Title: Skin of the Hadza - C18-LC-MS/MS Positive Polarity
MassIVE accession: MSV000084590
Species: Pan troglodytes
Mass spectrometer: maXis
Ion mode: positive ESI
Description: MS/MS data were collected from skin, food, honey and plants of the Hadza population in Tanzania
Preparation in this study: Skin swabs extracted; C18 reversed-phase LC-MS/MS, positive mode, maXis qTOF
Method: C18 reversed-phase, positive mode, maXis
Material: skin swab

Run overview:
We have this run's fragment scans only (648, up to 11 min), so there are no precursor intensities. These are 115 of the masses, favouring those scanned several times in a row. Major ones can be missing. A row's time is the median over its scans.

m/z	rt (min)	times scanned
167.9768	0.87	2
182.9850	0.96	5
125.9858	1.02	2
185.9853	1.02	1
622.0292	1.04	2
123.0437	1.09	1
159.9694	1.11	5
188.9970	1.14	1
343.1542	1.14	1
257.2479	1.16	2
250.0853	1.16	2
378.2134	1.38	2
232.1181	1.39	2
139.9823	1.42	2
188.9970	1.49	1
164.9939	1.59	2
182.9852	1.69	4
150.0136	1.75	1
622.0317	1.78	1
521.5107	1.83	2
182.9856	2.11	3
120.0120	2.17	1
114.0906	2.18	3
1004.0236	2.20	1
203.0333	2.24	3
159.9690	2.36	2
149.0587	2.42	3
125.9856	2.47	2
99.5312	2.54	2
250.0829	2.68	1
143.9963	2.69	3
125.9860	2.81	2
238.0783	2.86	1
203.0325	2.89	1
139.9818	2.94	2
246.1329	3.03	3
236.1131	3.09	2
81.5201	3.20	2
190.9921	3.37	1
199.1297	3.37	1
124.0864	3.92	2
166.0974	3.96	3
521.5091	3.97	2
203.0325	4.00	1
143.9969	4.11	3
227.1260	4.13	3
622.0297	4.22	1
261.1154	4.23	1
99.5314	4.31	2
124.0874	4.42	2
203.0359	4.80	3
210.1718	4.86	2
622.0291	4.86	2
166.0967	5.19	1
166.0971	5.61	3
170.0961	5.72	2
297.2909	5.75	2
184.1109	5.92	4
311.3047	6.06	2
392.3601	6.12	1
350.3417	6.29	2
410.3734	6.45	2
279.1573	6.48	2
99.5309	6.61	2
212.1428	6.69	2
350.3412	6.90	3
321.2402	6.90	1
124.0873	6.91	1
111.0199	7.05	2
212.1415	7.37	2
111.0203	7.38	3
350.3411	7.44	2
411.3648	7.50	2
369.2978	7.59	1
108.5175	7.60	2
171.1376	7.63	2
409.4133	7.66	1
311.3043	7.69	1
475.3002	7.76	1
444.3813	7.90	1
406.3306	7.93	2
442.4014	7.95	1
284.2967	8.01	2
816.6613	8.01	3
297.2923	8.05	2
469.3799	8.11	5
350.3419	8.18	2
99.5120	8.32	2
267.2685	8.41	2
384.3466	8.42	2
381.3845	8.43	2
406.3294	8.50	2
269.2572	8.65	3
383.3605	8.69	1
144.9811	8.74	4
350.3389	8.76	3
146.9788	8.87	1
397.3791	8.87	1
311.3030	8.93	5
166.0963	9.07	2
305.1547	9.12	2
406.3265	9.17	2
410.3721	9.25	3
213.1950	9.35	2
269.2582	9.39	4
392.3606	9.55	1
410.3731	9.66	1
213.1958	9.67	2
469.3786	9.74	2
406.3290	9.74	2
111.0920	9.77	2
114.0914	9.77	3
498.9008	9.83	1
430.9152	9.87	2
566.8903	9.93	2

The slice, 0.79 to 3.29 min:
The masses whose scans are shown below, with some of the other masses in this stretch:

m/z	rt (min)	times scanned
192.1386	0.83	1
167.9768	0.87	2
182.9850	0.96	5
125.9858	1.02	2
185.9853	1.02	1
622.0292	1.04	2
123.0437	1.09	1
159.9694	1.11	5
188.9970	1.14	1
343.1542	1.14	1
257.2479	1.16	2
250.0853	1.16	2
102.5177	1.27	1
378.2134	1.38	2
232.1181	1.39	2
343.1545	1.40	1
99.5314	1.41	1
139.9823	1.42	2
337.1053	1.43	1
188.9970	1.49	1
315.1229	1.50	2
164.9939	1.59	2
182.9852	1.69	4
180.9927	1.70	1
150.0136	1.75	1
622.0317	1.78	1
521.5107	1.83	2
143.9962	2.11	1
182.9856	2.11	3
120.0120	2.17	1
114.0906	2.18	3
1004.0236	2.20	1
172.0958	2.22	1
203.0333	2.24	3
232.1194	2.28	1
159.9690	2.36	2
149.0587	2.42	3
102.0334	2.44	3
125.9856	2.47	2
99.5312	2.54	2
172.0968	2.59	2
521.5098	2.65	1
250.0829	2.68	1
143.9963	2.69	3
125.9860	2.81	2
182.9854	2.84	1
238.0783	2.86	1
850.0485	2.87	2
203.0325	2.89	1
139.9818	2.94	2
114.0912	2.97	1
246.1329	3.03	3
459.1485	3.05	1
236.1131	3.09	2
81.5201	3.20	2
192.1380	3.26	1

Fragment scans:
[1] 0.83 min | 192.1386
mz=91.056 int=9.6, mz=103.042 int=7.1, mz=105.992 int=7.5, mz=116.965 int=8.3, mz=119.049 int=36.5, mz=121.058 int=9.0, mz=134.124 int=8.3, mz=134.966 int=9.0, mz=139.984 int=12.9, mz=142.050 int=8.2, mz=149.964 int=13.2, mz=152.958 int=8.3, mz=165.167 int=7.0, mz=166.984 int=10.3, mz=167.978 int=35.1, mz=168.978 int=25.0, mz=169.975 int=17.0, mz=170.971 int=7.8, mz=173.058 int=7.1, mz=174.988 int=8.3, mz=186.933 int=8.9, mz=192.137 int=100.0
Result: Ion C12H18NO+, likely [M+H]+ of C12H17NO; structure open.

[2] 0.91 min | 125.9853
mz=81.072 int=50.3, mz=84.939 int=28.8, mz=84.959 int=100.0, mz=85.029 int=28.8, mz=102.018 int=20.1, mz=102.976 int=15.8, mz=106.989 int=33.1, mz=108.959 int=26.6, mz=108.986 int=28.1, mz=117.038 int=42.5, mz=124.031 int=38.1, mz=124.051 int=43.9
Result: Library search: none. No formula scored well. Precursor loses NH3 to 108.959.

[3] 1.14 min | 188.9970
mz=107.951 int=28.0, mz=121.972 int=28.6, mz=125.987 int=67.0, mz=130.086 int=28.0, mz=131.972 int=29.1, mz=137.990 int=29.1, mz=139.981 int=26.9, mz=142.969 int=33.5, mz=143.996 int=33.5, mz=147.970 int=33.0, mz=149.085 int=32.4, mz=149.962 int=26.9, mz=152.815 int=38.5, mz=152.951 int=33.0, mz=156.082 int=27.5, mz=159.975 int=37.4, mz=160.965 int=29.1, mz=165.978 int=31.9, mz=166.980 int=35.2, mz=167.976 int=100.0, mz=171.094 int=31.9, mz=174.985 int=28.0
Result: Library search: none. No formula scored well. Precursor loses C2H4 to 160.965.

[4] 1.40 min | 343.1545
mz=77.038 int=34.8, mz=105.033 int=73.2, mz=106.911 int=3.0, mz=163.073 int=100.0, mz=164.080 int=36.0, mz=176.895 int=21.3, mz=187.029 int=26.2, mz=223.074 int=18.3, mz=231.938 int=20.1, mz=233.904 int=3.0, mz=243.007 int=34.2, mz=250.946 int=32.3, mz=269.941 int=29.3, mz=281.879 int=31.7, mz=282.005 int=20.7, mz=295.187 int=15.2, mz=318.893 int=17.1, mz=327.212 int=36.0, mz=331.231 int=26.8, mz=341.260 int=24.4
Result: Composition C20H23O5+; not identified further. Some main peaks are unassigned, so the spectrum may be mixed.

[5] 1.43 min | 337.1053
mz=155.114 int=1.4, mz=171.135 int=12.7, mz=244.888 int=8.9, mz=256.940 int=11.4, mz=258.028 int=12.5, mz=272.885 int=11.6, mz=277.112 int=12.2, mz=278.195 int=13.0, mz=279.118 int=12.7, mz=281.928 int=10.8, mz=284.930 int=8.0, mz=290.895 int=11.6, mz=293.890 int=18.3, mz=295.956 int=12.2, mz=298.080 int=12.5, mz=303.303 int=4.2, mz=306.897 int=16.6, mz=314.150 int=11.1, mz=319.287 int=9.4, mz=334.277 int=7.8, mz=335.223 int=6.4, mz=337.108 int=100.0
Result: Tentative composition C18H18NaO5+. Another ion of the same compound would help confirm this. Some main peaks are unassigned, so the spectrum may be mixed.

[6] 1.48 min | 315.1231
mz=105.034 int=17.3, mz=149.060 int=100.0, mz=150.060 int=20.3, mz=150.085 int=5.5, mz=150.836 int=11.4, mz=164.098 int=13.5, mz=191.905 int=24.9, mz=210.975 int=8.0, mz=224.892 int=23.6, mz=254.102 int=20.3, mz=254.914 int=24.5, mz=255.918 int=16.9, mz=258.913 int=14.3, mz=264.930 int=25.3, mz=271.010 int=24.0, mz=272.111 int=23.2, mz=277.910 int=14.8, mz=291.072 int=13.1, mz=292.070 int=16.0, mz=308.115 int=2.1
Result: Tentatively Diethylene glycol dibenzoate, O=C(OCCOCCOC(=O)c1ccccc1)c1ccccc1 (C18H18O5, [M+H]+). Some main peaks are unassigned, so the spectrum may be mixed.

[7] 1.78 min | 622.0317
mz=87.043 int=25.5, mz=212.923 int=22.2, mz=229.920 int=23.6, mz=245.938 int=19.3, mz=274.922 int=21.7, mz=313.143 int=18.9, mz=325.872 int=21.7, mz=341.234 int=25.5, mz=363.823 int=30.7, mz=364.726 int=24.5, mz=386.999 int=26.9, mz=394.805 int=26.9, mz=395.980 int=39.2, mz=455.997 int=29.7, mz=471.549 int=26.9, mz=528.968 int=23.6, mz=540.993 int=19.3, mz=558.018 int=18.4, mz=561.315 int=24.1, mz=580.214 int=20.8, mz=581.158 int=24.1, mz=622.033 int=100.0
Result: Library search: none. No formula scored well. Precursor loses CH2O2 + H2O to 558.018.

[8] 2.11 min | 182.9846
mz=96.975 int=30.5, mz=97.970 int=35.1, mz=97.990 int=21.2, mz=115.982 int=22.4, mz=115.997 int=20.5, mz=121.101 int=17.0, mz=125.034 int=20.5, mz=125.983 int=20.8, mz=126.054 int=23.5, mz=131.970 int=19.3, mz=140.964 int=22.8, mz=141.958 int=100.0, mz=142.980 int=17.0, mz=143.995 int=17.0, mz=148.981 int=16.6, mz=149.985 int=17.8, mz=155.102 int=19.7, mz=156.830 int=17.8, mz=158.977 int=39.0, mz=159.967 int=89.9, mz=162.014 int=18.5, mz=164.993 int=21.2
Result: Reads as inorganic or metal-containing ion. This scan alone may not settle the call.

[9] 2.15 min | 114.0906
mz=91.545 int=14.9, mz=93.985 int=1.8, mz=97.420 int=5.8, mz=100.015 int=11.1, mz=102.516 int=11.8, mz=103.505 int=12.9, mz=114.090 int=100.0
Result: Tentative composition C6H12NO+. This scan alone may not settle the call.

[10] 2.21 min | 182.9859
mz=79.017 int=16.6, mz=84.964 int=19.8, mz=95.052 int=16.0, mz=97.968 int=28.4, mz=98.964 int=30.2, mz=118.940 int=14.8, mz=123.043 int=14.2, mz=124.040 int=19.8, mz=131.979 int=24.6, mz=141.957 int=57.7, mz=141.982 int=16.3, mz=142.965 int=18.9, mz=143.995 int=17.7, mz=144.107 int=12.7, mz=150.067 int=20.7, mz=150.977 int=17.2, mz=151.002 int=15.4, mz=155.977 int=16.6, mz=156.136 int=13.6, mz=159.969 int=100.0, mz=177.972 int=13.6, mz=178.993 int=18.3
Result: Reads as inorganic or metal-containing ion. This scan alone may not settle the call.

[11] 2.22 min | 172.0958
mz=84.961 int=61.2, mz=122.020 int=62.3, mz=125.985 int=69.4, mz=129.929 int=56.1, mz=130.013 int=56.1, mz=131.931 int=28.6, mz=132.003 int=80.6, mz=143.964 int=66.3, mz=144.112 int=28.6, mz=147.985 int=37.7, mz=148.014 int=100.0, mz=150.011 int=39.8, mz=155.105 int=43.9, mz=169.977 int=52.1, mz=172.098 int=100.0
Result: Tentative composition C8H14NO3+. This scan alone may not settle the call. Some main peaks are unassigned, so the spectrum may be mixed.

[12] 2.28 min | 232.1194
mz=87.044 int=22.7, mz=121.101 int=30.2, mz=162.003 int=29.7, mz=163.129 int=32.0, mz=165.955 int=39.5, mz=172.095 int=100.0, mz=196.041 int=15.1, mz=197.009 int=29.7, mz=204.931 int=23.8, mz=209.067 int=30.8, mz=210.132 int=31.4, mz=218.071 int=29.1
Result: Tentative composition C10H18NO5+. This scan alone may not settle the call. Some main peaks are unassigned, so the spectrum may be mixed.

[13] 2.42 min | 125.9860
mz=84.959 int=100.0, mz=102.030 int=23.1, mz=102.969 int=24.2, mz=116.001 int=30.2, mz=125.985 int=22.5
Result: Probably not a sample metabolite as such: calcium adduct ion, CaC3H4NO2+.

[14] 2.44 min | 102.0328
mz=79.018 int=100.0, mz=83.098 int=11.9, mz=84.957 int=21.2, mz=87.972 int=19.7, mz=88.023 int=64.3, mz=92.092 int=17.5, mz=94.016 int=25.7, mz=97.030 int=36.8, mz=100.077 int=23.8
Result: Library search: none. No formula scored well.

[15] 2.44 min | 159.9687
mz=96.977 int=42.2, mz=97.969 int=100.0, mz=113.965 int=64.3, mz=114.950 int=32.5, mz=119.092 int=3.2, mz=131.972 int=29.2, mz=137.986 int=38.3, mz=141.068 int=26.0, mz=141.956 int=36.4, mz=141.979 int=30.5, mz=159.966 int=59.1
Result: Reads as inorganic or metal-containing ion. This scan alone may not settle the call.

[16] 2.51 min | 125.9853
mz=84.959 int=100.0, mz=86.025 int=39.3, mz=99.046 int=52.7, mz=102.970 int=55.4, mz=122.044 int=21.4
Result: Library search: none. No formula scored well.

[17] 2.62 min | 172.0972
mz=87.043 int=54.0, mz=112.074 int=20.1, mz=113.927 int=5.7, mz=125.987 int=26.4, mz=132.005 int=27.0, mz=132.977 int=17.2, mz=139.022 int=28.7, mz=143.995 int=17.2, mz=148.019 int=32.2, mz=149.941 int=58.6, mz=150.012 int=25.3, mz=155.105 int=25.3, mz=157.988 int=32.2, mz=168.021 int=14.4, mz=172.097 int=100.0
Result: Tentative composition C8H14NO3+. Some main peaks are unassigned, so the spectrum may be mixed.

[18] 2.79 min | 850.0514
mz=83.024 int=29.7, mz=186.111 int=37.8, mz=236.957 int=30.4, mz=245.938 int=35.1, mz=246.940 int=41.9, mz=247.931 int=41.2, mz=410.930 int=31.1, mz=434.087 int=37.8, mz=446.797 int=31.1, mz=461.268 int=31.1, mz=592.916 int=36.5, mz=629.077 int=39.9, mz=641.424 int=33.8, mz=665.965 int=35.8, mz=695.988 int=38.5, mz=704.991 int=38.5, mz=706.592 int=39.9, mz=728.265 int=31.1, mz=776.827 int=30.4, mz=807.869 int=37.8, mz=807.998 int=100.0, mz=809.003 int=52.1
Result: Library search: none. No formula scored well. Fragments with one fitting formula: 83.024 C3H3N2O+.

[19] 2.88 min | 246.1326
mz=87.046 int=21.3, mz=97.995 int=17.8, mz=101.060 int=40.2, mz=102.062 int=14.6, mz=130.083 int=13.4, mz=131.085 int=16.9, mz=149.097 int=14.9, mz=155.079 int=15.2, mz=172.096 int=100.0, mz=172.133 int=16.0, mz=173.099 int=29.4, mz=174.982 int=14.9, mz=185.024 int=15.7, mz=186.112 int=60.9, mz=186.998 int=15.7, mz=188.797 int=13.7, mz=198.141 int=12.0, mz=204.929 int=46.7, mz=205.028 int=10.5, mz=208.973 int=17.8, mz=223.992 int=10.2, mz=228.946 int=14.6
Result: Tentative composition C11H20NO5+. This scan alone may not settle the call.

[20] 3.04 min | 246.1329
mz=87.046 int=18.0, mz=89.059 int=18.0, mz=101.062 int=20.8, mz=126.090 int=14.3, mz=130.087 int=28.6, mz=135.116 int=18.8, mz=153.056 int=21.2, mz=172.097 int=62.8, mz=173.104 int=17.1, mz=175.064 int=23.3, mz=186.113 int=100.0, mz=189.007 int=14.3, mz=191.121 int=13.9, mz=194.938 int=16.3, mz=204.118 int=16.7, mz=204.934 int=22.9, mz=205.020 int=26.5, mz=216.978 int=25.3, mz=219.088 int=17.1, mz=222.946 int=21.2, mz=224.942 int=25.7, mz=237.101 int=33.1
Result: Tentative composition C11H20NO5+. This scan alone may not settle the call.

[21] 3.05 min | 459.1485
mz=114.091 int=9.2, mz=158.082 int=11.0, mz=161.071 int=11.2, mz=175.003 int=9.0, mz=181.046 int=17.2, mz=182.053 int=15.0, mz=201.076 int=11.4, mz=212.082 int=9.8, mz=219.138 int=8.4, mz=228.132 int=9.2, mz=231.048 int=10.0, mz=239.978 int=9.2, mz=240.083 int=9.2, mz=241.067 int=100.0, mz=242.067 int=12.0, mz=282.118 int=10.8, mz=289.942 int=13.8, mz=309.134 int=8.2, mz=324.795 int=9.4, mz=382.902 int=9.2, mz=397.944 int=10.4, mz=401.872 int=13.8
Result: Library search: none. No formula scored well.

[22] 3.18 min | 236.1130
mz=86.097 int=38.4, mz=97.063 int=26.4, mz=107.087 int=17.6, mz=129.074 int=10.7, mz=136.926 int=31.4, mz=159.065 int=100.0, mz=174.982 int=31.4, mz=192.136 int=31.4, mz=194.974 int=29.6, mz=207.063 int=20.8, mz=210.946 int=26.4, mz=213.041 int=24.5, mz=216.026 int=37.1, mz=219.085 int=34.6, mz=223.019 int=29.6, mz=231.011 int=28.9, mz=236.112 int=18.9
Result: Tentative composition C9H18NO6+. Another ion of the same compound would help confirm this. Some main peaks are unassigned, so the spectrum may be mixed.

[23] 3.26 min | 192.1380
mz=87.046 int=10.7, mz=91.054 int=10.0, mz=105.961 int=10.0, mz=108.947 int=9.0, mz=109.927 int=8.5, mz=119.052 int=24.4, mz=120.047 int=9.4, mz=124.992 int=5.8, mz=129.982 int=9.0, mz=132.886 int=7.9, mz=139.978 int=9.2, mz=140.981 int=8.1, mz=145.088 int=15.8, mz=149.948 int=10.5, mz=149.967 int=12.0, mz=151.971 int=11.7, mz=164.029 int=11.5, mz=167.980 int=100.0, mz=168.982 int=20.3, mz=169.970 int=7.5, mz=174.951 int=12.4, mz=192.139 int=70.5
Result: Tentative composition C12H18NO+. This scan alone may not settle the call. Some main peaks are unassigned, so the spectrum may be mixed.

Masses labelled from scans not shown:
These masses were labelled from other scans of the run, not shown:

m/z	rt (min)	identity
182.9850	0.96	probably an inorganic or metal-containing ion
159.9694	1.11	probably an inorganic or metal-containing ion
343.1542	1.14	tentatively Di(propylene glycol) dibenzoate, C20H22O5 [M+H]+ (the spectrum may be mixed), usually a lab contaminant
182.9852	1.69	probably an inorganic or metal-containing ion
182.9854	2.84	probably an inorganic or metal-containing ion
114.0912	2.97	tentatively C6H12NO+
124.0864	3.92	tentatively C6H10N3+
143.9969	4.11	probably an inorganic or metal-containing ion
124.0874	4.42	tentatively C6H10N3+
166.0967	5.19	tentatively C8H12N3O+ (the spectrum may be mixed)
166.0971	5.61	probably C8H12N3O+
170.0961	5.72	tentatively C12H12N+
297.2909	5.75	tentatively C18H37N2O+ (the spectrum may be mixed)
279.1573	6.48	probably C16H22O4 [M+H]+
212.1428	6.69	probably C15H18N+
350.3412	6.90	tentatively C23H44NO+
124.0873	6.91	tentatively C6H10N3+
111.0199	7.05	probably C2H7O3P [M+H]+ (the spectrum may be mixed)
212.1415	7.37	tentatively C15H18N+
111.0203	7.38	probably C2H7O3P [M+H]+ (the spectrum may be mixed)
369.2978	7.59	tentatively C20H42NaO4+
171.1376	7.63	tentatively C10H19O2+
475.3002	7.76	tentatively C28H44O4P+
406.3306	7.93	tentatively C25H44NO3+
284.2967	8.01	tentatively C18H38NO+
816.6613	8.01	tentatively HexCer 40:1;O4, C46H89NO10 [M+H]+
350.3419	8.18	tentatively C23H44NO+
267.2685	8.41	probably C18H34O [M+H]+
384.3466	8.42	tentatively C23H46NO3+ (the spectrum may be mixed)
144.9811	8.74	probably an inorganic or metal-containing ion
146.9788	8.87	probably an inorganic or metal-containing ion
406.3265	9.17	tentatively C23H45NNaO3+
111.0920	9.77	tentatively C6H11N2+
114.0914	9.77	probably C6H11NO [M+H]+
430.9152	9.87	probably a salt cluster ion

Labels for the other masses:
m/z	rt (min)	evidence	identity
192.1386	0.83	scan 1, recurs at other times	probably C12H17NO [M+H]+ (perhaps background, or a peak's tail)
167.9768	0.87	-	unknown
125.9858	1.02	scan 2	unknown
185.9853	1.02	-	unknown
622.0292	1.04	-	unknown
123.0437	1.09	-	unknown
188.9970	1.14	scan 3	unknown
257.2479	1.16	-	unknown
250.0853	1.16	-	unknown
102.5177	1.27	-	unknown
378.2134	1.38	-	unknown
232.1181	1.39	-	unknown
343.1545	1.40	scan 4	probably C20H23O5+ (the spectrum may be mixed)
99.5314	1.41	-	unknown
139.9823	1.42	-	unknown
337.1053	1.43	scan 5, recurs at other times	tentatively C18H18NaO5+ (the spectrum may be mixed) (perhaps background, or a peak's tail)
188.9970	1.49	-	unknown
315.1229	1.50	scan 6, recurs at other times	tentatively Diethylene glycol dibenzoate, C18H18O5 [M+H]+ (the spectrum may be mixed), usually a lab contaminant (perhaps background, or a peak's tail)
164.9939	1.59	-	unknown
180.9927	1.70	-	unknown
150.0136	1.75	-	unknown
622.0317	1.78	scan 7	unknown
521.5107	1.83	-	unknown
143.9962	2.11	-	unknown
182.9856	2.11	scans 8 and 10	probably an inorganic or metal-containing ion
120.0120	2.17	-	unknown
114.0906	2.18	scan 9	tentatively C6H12NO+
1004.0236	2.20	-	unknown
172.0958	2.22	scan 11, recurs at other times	tentatively C8H14NO3+ (the spectrum may be mixed) (perhaps background, or a peak's tail)
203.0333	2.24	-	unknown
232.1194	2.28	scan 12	tentatively C10H18NO5+ (the spectrum may be mixed)
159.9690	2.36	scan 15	probably an inorganic or metal-containing ion
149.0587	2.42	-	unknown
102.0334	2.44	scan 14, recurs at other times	unknown (perhaps background, or a peak's tail)
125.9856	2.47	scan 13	probably a calcium adduct ion
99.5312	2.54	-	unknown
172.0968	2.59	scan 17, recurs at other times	tentatively C8H14NO3+ (the spectrum may be mixed) (perhaps background, or a peak's tail)
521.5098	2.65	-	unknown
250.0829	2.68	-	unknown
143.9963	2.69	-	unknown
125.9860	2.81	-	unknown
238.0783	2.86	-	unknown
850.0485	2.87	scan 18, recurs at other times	unknown (perhaps background, or a peak's tail)
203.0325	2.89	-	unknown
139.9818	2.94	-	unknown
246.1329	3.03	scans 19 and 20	tentatively C11H20NO5+
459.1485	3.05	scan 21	unknown
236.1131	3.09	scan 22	tentatively C9H18NO6+ (the spectrum may be mixed)
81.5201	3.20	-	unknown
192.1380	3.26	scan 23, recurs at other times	tentatively C12H18NO+ (the spectrum may be mixed) (perhaps background, or a peak's tail)
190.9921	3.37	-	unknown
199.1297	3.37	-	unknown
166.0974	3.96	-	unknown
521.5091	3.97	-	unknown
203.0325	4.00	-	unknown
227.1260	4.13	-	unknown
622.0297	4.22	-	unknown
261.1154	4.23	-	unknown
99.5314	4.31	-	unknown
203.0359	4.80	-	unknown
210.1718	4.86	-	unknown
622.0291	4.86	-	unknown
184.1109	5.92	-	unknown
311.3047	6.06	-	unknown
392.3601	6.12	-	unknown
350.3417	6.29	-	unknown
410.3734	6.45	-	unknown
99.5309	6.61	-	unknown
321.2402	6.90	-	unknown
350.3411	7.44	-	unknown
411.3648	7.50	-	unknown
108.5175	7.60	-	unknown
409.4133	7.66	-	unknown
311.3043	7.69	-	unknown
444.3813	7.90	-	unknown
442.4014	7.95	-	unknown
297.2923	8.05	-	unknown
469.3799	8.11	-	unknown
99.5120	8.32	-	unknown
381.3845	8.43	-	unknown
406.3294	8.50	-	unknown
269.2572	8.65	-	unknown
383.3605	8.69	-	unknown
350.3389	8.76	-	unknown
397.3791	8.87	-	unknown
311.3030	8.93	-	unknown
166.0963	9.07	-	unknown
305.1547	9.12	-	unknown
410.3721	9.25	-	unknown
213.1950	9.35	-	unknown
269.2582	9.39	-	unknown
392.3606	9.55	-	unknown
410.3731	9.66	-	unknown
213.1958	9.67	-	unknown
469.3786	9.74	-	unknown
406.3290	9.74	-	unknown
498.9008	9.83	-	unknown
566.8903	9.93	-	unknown